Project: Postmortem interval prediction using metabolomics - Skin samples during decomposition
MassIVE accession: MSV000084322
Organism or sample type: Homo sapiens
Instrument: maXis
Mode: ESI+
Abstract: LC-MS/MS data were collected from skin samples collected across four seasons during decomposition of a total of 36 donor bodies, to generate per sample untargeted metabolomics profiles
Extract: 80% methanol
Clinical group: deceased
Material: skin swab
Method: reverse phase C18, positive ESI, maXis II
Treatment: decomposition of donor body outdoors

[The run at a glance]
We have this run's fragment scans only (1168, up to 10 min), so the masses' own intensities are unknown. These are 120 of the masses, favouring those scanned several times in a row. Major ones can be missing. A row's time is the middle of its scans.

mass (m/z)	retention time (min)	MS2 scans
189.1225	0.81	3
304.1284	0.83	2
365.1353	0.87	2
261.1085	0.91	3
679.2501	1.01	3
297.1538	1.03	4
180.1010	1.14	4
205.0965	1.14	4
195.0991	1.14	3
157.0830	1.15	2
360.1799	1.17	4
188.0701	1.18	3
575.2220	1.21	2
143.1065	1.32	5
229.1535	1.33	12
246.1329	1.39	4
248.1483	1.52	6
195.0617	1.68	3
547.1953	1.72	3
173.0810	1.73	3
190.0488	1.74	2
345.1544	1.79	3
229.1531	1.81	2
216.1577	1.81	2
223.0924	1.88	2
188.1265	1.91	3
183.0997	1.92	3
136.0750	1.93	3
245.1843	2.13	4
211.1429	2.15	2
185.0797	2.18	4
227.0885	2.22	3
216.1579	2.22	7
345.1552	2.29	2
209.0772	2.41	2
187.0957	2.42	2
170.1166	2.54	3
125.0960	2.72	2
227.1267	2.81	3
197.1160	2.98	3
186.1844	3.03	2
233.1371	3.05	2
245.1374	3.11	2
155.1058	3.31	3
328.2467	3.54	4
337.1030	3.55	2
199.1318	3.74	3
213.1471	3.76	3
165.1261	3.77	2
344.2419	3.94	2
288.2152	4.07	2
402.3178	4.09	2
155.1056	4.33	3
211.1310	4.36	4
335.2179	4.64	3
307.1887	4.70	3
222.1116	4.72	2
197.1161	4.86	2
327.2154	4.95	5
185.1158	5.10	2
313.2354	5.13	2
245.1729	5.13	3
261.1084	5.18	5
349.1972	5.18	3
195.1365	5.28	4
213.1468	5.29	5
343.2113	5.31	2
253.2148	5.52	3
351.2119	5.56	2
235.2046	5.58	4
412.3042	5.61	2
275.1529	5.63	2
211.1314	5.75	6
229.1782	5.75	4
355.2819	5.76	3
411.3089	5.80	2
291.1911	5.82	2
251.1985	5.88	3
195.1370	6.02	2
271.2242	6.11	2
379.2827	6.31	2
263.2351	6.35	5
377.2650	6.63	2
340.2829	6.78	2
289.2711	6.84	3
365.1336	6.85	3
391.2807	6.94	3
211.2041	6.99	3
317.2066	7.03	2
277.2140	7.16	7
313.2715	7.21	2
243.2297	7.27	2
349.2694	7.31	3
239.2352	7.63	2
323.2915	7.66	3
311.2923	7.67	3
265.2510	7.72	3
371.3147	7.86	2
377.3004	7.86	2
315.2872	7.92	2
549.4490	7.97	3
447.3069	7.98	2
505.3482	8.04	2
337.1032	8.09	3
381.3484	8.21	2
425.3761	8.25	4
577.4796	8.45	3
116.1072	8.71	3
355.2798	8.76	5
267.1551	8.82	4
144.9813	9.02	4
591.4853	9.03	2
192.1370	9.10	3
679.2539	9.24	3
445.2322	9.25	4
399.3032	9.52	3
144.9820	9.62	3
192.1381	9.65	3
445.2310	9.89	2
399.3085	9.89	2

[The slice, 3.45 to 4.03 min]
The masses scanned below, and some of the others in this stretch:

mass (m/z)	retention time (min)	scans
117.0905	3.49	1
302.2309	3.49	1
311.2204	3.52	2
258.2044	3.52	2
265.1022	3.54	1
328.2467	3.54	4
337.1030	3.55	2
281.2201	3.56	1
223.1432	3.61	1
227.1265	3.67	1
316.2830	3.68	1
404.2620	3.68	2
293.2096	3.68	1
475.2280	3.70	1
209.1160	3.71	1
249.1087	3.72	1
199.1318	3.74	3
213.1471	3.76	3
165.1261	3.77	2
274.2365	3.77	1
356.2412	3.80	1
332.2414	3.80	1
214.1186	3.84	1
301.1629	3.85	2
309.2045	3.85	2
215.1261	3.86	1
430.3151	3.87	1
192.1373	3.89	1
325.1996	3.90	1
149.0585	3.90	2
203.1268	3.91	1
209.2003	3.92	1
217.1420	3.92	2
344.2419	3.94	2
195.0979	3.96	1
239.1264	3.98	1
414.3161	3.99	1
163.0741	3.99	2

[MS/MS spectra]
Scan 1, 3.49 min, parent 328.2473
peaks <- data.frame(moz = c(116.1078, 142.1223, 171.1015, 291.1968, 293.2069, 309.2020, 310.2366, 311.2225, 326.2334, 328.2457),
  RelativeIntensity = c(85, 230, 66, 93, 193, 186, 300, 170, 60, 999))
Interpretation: Ion formula C18H34NO4+; adduct and structure open. Confidence 0.94.
Assigned peaks:
  116.1078 = C6H14NO+
  142.1223 = C8H16NO+ (C10H18O3 lost)
  171.1015 = C9H15O3+ (C9H19NO lost)
  310.2366 = C18H32NO3+ (H2O lost)
  311.2225 = C18H31O4+ (NH3 lost)
  328.2457 = C18H34NO4+ precursor

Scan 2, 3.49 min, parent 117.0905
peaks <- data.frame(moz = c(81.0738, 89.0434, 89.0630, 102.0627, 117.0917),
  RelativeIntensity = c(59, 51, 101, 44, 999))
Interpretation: C6H13O2+; most likely C6H12O2 as [M+H]+. No structure assigned.

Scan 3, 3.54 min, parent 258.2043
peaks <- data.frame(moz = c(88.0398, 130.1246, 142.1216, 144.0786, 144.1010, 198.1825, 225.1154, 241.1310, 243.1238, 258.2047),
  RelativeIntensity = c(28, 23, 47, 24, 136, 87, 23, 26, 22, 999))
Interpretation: Best ion formula, uncertain: C14H28NO3+. This scan alone may not settle the call.

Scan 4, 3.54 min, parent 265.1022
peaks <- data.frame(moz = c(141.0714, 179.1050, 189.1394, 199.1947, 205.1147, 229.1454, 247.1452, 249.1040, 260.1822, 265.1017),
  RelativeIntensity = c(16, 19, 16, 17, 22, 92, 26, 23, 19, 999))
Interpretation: Best ion formula, uncertain: C12H18NaO5+. Another ion of the same compound would help confirm this.

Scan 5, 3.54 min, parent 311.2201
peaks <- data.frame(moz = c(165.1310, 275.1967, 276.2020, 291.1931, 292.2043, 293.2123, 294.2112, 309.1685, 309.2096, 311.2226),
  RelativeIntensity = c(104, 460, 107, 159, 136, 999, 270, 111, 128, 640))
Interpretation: C18H31O4+; most likely C18H30O4 as [M+H]+. No structure assigned.

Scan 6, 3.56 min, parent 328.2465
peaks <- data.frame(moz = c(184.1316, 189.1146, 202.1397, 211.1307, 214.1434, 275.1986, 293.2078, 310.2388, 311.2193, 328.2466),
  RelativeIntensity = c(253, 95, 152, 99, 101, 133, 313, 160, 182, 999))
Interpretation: Best ion formula, uncertain: C18H34NO4+.

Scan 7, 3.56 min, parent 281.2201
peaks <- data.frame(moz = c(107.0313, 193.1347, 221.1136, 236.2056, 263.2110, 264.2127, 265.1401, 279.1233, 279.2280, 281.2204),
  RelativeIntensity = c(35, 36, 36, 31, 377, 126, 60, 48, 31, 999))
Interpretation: Best ion formula, uncertain: C16H29N2O2+. This scan alone may not settle the call. Confidence 0.77.
Assigned peaks:
  193.1347 = C11H17N2O+ (C5H12O lost)
  263.2110 = C16H27N2O+ (H2O lost)
  281.2204 = C16H29N2O2+ precursor

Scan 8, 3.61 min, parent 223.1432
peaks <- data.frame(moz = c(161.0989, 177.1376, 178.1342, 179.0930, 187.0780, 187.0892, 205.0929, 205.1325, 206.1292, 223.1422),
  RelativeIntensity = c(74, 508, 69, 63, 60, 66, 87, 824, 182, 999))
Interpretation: Best ion formula, uncertain: C12H19N2O2+. Confidence 0.80.
Assigned peaks:
  177.1376 = C11H17N2+ (CH2O2 lost)
  205.1325 = C12H17N2O+ (H2O lost)
  223.1422 = C12H19N2O2+ precursor

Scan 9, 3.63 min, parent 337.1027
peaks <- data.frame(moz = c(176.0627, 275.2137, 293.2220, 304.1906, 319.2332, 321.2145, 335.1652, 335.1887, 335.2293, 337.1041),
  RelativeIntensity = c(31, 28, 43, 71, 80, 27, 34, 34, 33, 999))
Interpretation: Best ion formula, uncertain: C18H18NaO5+. Another ion of the same compound would help confirm this.

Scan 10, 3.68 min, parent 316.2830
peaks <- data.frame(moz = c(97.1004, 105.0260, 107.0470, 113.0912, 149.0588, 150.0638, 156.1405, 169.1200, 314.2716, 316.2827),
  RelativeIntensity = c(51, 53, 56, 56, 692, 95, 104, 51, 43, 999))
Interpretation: Best ion formula, uncertain: C18H38NO3+.

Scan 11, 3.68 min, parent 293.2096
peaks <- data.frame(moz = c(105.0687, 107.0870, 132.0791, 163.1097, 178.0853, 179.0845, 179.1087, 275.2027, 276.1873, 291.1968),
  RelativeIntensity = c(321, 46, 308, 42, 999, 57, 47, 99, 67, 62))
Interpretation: Best ion formula, uncertain: C18H29O3+. This scan alone may not settle the call.

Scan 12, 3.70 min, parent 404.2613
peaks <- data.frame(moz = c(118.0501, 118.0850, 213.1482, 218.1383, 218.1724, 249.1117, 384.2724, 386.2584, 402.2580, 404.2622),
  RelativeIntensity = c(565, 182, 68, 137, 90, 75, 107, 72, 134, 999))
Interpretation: By mass alone: 118.0850 C5H12NO2+.

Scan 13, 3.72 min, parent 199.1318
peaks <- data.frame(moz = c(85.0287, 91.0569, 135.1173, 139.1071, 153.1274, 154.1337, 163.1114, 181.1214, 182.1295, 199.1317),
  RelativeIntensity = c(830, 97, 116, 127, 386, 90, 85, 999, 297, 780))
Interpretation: Ion formula C11H19O3+; adduct and structure open. Confidence 0.99.
Assigned peaks:
  85.0287 = C4H5O2+ (C7H14O lost)
  135.1173 = C10H15+ (CH2O2 + H2O lost)
  153.1274 = C10H17O+ (CH2O2 lost)
  163.1114 = C11H15O+ (2 H2O lost)
  181.1214 = C11H17O2+ (H2O lost)
  199.1317 = C11H19O3+ precursor

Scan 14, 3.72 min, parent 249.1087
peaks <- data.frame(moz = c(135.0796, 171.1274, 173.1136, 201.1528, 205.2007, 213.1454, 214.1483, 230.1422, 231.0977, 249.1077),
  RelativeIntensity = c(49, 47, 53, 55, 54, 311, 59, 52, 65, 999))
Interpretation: Ion formula C12H18NaO4+; adduct and structure open. Another ion of the same compound would help confirm this.

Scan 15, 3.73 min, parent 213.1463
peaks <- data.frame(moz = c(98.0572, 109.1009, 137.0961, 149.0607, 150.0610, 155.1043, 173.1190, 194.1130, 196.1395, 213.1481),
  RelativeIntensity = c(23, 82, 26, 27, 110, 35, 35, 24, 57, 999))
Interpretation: Best ion formula, uncertain: C12H21O3+. This scan alone may not settle the call.

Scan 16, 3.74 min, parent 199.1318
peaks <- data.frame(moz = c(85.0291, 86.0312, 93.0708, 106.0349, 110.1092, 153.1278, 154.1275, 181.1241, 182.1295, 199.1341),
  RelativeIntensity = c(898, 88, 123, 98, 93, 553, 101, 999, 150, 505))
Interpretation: C11H19O3+; most likely C11H18O3 as [M+H]+. No structure assigned. Confidence 0.90.
Assigned peaks:
  85.0291 = C4H5O2+ (C7H14O lost)
  93.0708 = C7H9+ (C4H10O3 lost)
  153.1278 = C10H17O+ (CH2O2 lost)
  181.1241 = C11H17O2+ (H2O lost)
  199.1341 = C11H19O3+ precursor
Candidates for C11H18O3 [M+H]+, with the chance of each:
  4-(4-methylcyclohexyl)-4-oxobutanoic acid, CC1CCC(C(=O)CCC(=O)O)CC1 (0.13)
  2-hexyl-6-methyl-1,3-dioxin-4-one, CCCCCCC1OC(=O)C=C(C)O1 (0.07)
  CCCCCC(=O)CC1CCC(=O)O1 (in silico) (0.03)
  not listed (0.77)

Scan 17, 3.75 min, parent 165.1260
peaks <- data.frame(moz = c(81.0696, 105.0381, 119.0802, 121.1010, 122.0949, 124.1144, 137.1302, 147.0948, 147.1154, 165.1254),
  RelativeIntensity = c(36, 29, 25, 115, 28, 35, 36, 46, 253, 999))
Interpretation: Neutral losses: H2O to 147.1154.

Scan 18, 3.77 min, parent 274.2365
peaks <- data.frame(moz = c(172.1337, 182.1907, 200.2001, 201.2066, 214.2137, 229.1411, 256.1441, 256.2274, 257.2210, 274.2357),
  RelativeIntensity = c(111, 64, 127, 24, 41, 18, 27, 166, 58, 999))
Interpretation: Best ion formula, uncertain: C15H32NO3+. Confidence 0.80.
Assigned peaks:
  172.1337 = C9H18NO2+ (C6H14O lost)
  182.1907 = C12H24N+ (C3H8O3 lost)
  200.2001 = C12H26NO+ (C3H6O2 lost)
  256.2274 = C15H30NO2+ (H2O lost)
  274.2357 = C15H32NO3+ precursor

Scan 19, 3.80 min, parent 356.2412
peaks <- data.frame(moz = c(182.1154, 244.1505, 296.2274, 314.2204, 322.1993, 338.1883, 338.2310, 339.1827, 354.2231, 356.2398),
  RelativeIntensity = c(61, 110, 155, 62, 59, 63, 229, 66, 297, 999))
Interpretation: Best ion formula, uncertain: C19H34NO5+. This spectrum alone may not be enough to confirm it.

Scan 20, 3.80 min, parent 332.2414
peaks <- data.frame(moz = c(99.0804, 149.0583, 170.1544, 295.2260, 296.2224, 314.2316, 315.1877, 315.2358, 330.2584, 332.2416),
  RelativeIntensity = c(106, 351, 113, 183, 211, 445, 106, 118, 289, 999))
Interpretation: Neutral losses: H2O to 314.2316, 2 H2O to 296.2224.

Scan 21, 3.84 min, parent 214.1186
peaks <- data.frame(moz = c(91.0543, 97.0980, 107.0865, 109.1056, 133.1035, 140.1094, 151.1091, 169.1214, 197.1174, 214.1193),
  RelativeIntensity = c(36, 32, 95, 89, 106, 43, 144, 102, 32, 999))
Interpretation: Ion formula C12H17NNaO+; adduct and structure open. Another ion of the same compound would help confirm this.

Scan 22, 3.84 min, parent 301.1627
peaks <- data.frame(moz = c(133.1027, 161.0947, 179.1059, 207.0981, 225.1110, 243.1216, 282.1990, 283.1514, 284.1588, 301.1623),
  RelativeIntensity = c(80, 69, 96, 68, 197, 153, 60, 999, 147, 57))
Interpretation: Neutral losses: H2O to 283.1514.

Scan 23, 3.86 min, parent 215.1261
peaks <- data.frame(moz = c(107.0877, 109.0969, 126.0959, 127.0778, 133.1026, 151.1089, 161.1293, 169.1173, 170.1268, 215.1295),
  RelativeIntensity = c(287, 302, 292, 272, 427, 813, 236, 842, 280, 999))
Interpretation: Ion formula C11H19O4+; adduct and structure open. This scan alone may not settle the call. Some main peaks are unassigned, so the spectrum may be mixed.

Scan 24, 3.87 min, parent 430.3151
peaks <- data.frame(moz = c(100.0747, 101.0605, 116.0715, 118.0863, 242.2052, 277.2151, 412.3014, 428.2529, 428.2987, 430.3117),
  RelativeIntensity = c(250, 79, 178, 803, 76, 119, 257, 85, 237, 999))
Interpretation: By mass alone: 118.0863 C5H12NO2+, 116.0715 C5H10NO2+.

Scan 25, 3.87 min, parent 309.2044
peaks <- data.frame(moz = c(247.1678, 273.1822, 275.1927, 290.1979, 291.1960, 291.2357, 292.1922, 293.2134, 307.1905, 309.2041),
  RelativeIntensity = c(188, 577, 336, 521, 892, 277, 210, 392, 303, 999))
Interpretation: Best ion formula, uncertain: C18H29O4+.

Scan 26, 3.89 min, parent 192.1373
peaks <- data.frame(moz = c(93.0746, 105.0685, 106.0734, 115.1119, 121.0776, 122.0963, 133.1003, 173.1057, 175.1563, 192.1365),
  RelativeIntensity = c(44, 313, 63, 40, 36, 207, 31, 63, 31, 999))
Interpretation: C12H18NO+; most likely C12H17NO as [M+H]+. No structure assigned. This scan alone may not settle the call. Confidence 0.92.
Assigned peaks:
  105.0685 = C8H9+ (C4H9NO lost)
  115.1119 = C7H15O+ (C5H3N lost)
  122.0963 = C8H12N+ (C4H6O lost)
  133.1003 = C10H13+ (C2H5NO lost)
  192.1365 = C12H18NO+ precursor
Candidates for C12H17NO [M+H]+, with the chance of each:
  N-Phenethylisobutyramide, CC(C)C(=O)NCCc1ccccc1 (0.09)
  C4 0 N-Acyl 2-phenylethylamine, CCCC(=O)NCCc1ccccc1 (0.03)
  not listed (0.88)

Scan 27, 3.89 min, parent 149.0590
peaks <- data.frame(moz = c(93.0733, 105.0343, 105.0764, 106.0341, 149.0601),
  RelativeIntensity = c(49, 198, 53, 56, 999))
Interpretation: C9H9O2+; most likely C9H8O2 as [M+H]+. No structure assigned. Confidence 0.98.
Assigned peaks:
  105.0343 = C7H5O+ (C2H4O lost)
  149.0601 = C9H9O2+ precursor
Candidates for C9H8O2 [M+H]+, with the chance of each:
  Cinnamic acid, O=C(O)C=Cc1ccccc1 (0.32)
  Vinyl benzoate, C=COC(=O)c1ccccc1 (0.07)
  not listed (0.61)

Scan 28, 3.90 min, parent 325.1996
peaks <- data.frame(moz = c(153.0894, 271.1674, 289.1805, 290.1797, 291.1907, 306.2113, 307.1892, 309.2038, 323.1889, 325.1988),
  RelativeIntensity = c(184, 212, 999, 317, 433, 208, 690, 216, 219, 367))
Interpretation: Best ion formula, uncertain: C18H29O5+. Confidence 0.81.
Assigned peaks:
  153.0894 = C9H13O2+ (C9H16O3 lost)
  271.1674 = C18H23O2+ (3 H2O lost)
  289.1805 = C18H25O3+ (2 H2O lost)
  307.1892 = C18H27O4+ (H2O lost)
  325.1988 = C18H29O5+ precursor

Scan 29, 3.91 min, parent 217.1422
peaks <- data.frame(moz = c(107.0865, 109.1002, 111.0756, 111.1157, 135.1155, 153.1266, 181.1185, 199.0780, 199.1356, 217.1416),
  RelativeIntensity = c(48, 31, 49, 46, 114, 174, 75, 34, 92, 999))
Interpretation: C11H21O4+; most likely C11H20O4 as [M+H]+. No structure assigned.

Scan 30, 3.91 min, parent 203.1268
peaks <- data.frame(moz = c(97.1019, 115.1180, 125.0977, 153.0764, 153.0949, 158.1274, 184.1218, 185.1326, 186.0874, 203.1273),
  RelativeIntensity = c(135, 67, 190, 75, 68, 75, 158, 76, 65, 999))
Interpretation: Best ion formula, uncertain: C10H19O4+.

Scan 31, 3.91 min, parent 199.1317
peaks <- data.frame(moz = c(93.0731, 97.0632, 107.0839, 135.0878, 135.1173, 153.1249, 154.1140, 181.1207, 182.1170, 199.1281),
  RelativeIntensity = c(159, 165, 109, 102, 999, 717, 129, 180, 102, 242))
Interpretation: C11H19O3+; most likely C11H18O3 as [M+H]+. No structure assigned. Confidence 0.78.
Assigned peaks:
  97.0632 = C6H9O+ (C5H10O2 lost)
  107.0839 = C8H11+ (C3H8O3 lost)
  135.1173 = C10H15+ (CH2O2 + H2O lost)
  181.1207 = C11H17O2+ (H2O lost)

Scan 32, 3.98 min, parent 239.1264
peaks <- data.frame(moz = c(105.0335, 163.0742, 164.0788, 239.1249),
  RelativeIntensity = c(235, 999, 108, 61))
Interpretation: C13H19O4+; most likely C13H18O4 as [M+H]+. No structure assigned. Confidence 0.99. Likely class: Benzene and substituted derivatives.
Assigned peaks:
  105.0335 = C7H5O+ (C6H14O3 lost)
  163.0742 = C10H11O2+ (C3H8O2 lost)

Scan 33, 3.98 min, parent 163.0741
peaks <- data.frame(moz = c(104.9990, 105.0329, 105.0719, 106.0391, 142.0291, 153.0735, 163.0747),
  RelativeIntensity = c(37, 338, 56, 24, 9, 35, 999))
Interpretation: Ion formula C10H11O2+; adduct and structure open. May be an in-source fragment. Confidence 1.00.
Assigned peaks:
  105.0329 = C7H5O+ (C3H6O lost)
  163.0747 = C10H11O2+ precursor

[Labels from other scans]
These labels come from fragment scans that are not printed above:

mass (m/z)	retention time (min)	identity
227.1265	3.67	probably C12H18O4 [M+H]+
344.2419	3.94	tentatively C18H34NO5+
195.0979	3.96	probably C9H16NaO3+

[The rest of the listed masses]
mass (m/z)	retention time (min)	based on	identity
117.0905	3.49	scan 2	probably C6H12O2 [M+H]+
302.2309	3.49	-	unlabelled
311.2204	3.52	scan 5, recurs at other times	probably C18H30O4 [M+H]+ (perhaps background, or a peak's tail)
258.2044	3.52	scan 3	tentatively C14H28NO3+
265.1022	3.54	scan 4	tentatively C12H18NaO5+
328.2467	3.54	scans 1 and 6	C18H34NO4+
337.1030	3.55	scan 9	tentatively C18H18NaO5+
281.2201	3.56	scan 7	tentatively C16H29N2O2+
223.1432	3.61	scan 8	tentatively C12H19N2O2+
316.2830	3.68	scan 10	tentatively C18H38NO3+
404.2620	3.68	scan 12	unlabelled
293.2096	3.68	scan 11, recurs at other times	tentatively C18H29O3+ (perhaps background, or a peak's tail)
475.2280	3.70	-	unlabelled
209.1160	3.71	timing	probably [M+H-H2O]+ of the molecule that gives 227.1265 (C12H18O4)
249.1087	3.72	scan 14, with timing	probably [M+Na]+ of the molecule that gives 227.1265 (C12H18O4)
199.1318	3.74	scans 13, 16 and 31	probably C11H18O3 [M+H]+
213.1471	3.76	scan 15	tentatively C12H21O3+
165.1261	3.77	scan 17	unlabelled
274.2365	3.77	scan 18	tentatively C15H32NO3+
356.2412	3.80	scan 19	tentatively C19H34NO5+
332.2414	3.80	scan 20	unlabelled
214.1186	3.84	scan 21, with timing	probably [M+Na]+ of the molecule that gives 192.1373 (C12H17NO)
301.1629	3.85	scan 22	unlabelled
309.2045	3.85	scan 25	tentatively C18H29O4+
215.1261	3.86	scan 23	probably C11H19O4+ (the spectrum may be mixed)
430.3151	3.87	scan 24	unlabelled
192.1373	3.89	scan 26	probably C12H17NO [M+H]+
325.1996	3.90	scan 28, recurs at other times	tentatively C18H29O5+ (perhaps background, or a peak's tail)
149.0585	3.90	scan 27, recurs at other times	probably C9H8O2 [M+H]+ (perhaps background, or a peak's tail)
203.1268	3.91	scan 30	tentatively C10H19O4+
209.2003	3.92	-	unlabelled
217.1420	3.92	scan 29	probably C11H20O4 [M+H]+
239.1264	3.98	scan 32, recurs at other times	probably C13H18O4 [M+H]+ (perhaps background, or a peak's tail)
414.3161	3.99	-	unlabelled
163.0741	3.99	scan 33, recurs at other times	C10H11O2+ (perhaps background, or a peak's tail)

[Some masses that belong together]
- At 3.67 min, 3 masses probably come from one molecule, C12H18O4: 227.1265 [M+H]+, 249.1087 [M+Na]+ and 209.1160 [M+H-H2O]+.
- At 3.89 min, 2 masses probably come from one molecule, C12H17NO: 192.1373 [M+H]+ and 214.1186 [M+Na]+.